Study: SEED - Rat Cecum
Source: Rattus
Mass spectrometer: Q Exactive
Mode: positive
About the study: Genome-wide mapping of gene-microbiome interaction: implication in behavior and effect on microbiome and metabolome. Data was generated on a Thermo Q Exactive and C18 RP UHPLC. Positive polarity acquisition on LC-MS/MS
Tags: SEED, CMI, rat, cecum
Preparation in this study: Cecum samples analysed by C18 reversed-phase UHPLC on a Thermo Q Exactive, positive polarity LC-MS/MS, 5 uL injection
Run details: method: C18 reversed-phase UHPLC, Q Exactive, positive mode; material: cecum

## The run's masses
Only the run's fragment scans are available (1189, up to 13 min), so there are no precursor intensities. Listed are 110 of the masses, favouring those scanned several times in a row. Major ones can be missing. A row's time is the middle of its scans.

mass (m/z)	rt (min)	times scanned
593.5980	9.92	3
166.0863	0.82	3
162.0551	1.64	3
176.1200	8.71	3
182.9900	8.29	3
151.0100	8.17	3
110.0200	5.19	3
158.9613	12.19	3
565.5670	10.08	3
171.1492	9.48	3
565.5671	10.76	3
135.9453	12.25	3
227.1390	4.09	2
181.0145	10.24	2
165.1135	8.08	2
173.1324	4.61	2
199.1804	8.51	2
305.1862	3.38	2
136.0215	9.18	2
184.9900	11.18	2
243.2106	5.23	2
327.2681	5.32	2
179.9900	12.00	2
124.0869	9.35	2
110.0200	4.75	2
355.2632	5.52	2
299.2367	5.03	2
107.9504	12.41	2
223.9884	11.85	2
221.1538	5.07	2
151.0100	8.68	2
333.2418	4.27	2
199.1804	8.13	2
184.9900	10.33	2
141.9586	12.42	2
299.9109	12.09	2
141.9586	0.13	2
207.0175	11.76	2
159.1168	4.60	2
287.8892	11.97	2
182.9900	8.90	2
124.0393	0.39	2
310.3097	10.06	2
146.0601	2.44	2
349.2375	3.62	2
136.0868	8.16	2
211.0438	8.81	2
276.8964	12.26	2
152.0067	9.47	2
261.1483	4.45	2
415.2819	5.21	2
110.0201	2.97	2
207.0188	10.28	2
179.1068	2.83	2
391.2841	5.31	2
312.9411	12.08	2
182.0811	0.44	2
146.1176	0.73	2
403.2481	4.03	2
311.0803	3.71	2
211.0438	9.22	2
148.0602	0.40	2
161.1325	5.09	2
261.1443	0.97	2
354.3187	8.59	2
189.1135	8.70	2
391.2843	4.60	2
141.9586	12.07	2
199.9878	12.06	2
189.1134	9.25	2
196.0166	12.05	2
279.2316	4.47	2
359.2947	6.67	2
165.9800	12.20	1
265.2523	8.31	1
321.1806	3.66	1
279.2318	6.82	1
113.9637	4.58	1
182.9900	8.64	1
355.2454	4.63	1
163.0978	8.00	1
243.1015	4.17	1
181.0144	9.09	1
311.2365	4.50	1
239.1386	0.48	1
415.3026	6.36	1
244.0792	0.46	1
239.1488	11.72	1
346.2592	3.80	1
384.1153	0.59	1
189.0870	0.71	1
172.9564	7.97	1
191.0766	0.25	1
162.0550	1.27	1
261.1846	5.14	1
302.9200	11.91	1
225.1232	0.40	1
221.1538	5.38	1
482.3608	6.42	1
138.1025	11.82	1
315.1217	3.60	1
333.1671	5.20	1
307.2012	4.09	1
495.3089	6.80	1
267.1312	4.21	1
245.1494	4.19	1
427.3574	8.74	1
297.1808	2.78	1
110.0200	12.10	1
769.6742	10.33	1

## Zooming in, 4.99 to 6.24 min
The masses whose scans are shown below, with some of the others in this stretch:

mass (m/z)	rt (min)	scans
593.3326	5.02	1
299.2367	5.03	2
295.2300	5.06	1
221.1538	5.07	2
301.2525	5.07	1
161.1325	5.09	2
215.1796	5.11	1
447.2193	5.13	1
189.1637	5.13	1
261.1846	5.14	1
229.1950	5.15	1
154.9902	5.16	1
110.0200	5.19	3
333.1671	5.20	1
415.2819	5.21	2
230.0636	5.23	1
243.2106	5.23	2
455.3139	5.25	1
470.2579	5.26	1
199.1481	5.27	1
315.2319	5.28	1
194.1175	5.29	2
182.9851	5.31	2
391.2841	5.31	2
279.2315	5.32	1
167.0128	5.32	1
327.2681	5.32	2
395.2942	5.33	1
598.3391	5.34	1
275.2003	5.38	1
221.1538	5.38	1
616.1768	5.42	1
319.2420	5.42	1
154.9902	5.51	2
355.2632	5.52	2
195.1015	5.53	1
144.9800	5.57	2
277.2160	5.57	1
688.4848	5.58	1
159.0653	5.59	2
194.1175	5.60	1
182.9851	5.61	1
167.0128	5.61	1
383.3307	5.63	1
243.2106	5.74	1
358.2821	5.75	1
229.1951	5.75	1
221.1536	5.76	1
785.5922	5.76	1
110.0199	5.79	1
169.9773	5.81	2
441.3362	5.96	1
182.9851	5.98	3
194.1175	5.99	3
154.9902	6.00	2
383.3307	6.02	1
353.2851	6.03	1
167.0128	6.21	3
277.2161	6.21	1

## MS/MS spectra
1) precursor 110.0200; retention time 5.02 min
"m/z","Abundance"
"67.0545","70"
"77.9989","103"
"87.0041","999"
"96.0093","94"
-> Reads as inorganic or metal-containing ion. This scan alone may not settle the call. Estimated probability 0.90.

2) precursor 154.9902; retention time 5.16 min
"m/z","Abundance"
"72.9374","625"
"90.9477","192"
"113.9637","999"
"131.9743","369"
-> Reads as inorganic or metal-containing ion. Estimated probability 0.80.

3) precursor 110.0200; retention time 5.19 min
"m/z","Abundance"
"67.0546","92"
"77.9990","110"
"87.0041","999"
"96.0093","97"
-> Reads as inorganic or metal-containing ion. This scan alone may not settle the call. Estimated probability 0.90.

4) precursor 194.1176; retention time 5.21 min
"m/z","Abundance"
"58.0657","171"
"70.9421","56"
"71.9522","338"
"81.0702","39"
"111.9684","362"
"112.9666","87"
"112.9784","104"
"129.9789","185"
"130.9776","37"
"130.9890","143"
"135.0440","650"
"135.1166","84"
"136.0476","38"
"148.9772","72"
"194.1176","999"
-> Likely formula C11H16NO2 ([M]+, ion C11H16NO2+).

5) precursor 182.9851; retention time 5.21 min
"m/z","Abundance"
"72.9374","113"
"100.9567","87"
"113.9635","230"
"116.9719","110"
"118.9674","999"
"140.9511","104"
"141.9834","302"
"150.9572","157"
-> Reads as inorganic or metal-containing ion. Estimated probability 0.80.

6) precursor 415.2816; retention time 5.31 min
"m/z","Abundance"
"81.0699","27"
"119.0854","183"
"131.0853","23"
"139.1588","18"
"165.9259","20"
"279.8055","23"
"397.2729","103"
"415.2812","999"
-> Best ion formula, uncertain: C24H40NaO4+. Estimated probability 0.79.
Candidates for C24H40O4 [M+Na]+, with the chance of each:
epiplakinic acid F methyl ester, CCC=CC=CC=CCCCCCCCCC1(C)CC(C)(CC(=O)OC)OO1 11%
CCCCC1(C(O)C=CC2CCC(=O)C2CCCCCCCC(=O)O)CCC1 4%
other 85%
Annotated peaks:
81.0699: C6H9+
119.0854: C9H11+
131.0853: C10H11+
415.2812: C24H40NaO4+ precursor

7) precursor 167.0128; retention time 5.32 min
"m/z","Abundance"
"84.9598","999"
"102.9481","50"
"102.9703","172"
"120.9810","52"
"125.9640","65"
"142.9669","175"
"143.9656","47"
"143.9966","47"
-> Reads as inorganic or metal-containing ion. Estimated probability 0.80.

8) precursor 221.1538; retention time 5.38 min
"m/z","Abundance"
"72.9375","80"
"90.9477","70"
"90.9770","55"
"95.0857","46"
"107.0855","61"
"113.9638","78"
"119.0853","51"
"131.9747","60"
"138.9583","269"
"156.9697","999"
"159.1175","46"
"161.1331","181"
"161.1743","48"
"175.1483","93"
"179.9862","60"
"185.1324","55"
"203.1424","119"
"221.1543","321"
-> The ion is C14H21O2+. This scan alone may not settle the call. Some main peaks are unassigned, so the spectrum may be mixed.

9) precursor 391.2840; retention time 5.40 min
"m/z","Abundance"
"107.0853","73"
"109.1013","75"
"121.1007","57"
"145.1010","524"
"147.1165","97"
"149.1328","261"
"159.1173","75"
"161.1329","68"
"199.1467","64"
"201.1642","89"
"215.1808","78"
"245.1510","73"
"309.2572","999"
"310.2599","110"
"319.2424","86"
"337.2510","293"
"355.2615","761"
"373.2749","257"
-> Tentatively 12-Ketolithocholic acid, CC(CCC(=O)O)C1CCC2C3CCC4CC(O)CCC4(C)C3CC(=O)C12C (C24H38O4, [M+H]+). Estimated probability 0.65. Class: Steroids and steroid derivatives.
Candidates for C24H38O4 [M+H]+, with the chance of each:
12-Ketolithocholic acid, CC(CCC(=O)O)C1CCC2C3CCC4CC(O)CCC4(C)C3CC(=O)C12C 65%
3beta-Hydroxy-11-oxo-5beta-cholan-24-oic Acid, CC(CCC(=O)O)C1CCC2C3CCC4CC(O)CCC4(C)C3C(=O)CC12C 4%
7beta-Hydroxy-12-oxo-5beta-cholan-24-oic Acid, CC(CCC(=O)O)C1CCC2C3C(O)CC4CCCCC4(C)C3CC(=O)C12C 4%
3a,7k-chenodeoxy-cholic-acid, CC(CCC(=O)O)C1CCC2C3C(=O)CC4CC(O)CCC4(C)C3CCC12C 3%
other 24%
Annotated peaks:
107.0853: C8H11+
109.1013: C8H13+
121.1007: C9H13+
145.1010: C11H13+
147.1165: C11H15+
149.1328: C11H17+
159.1173: C12H15+
161.1329: C12H17+
201.1642: C15H21+
309.2572: C23H33+
319.2424: C24H31+
373.2749: C24H37O3+ (loss of H2O)

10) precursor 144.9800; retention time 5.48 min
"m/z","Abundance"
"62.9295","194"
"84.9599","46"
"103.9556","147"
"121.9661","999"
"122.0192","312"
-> Reads as inorganic or metal-containing ion. Estimated probability 0.80.

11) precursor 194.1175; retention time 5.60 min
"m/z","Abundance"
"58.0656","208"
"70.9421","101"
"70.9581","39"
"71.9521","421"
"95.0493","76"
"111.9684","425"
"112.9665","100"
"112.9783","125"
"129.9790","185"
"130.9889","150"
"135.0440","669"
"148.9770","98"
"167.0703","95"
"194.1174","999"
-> Likely formula C11H16NO2 ([M]+, ion C11H16NO2+).

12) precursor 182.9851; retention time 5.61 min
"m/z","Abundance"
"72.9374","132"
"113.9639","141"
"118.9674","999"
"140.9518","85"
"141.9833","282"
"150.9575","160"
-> Reads as inorganic or metal-containing ion. Estimated probability 0.80.

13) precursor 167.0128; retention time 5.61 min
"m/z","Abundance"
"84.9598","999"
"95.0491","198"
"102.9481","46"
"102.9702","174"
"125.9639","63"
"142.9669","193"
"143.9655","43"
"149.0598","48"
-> Reads as inorganic or metal-containing ion. Estimated probability 0.80.

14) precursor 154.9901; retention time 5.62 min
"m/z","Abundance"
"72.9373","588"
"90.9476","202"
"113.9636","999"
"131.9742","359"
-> Reads as inorganic or metal-containing ion. Estimated probability 0.80.

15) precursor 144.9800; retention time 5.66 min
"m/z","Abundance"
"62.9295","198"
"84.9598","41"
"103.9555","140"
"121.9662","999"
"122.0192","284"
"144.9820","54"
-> Reads as inorganic or metal-containing ion. Estimated probability 0.80.

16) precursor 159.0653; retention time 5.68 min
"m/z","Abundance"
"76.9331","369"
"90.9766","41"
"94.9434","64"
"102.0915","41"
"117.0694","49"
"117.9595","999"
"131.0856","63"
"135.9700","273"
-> Reads as inorganic or metal-containing ion. Estimated probability 0.80.

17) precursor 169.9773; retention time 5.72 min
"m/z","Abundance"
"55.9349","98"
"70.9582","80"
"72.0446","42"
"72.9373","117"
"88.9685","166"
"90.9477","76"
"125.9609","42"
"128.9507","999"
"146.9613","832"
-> Reads as inorganic or metal-containing ion. Estimated probability 0.80.

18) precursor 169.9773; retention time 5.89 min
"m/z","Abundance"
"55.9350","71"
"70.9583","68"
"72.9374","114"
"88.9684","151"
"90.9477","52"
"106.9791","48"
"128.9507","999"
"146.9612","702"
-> Reads as inorganic or metal-containing ion. Estimated probability 0.80.

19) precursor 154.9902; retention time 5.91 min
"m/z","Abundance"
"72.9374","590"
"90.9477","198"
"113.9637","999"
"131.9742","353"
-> Reads as inorganic or metal-containing ion. Estimated probability 0.80.

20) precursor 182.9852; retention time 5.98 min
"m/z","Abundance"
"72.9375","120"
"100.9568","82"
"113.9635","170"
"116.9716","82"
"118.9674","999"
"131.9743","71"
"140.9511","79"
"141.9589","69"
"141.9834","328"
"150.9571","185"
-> Reads as inorganic or metal-containing ion. Estimated probability 0.80.

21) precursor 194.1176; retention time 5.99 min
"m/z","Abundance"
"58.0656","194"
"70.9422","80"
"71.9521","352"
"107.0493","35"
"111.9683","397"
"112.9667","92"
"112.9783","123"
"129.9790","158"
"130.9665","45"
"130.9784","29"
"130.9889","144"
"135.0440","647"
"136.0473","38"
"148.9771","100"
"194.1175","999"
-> Likely formula C11H16NO2 ([M]+, ion C11H16NO2+).

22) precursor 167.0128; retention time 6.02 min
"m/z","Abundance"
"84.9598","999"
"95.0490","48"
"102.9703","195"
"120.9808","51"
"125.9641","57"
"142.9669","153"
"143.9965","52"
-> Reads as inorganic or metal-containing ion. Estimated probability 0.80.

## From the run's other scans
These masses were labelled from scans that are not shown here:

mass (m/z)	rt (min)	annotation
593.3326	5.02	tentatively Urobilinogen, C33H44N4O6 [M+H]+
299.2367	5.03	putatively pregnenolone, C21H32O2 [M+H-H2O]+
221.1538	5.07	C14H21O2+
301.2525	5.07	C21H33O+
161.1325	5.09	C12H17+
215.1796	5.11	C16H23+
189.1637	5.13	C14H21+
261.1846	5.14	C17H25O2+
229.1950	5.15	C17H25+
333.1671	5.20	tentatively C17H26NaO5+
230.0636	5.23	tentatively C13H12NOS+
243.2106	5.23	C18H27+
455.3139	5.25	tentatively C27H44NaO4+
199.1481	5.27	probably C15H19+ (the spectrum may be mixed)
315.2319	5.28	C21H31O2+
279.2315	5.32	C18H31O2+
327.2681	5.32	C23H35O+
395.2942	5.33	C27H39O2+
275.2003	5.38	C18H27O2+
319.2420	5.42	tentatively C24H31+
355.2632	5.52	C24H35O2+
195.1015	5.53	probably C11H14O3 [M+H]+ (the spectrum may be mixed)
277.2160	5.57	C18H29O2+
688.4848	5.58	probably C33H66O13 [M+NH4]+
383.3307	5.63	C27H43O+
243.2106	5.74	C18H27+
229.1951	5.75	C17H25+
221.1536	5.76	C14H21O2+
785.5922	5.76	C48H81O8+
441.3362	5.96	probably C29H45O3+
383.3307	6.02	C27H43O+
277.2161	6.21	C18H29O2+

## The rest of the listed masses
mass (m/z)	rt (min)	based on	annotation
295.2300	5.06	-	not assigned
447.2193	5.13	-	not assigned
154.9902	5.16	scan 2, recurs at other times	probably an inorganic or metal-containing ion (perhaps background, or a peak's tail)
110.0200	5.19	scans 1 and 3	probably an inorganic or metal-containing ion
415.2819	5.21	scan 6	tentatively C24H40NaO4+
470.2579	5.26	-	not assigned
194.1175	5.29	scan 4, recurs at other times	probably C11H16NO2 [M]+ (perhaps background, or a peak's tail)
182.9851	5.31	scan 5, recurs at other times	probably an inorganic or metal-containing ion (perhaps background, or a peak's tail)
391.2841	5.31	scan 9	tentatively 12-Ketolithocholic acid, C24H38O4 [M+H]+
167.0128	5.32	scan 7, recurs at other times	probably an inorganic or metal-containing ion (perhaps background, or a peak's tail)
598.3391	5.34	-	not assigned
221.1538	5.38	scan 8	probably C14H21O2+ (the spectrum may be mixed)
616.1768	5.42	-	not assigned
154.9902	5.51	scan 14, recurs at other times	probably an inorganic or metal-containing ion (perhaps background, or a peak's tail)
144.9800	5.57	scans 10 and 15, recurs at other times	probably an inorganic or metal-containing ion (perhaps background, or a peak's tail)
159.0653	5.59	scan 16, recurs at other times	probably an inorganic or metal-containing ion (perhaps background, or a peak's tail)
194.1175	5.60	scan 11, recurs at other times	probably C11H16NO2 [M]+ (perhaps background, or a peak's tail)
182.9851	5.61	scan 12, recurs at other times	probably an inorganic or metal-containing ion (perhaps background, or a peak's tail)
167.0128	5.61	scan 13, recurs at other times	probably an inorganic or metal-containing ion (perhaps background, or a peak's tail)
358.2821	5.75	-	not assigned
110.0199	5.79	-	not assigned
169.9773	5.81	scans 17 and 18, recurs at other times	probably an inorganic or metal-containing ion (perhaps background, or a peak's tail)
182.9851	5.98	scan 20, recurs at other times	probably an inorganic or metal-containing ion (perhaps background, or a peak's tail)
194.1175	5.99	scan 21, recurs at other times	probably C11H16NO2 [M]+ (perhaps background, or a peak's tail)
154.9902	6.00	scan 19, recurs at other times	probably an inorganic or metal-containing ion (perhaps background, or a peak's tail)
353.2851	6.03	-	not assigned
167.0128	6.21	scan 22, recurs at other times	probably an inorganic or metal-containing ion (perhaps background, or a peak's tail)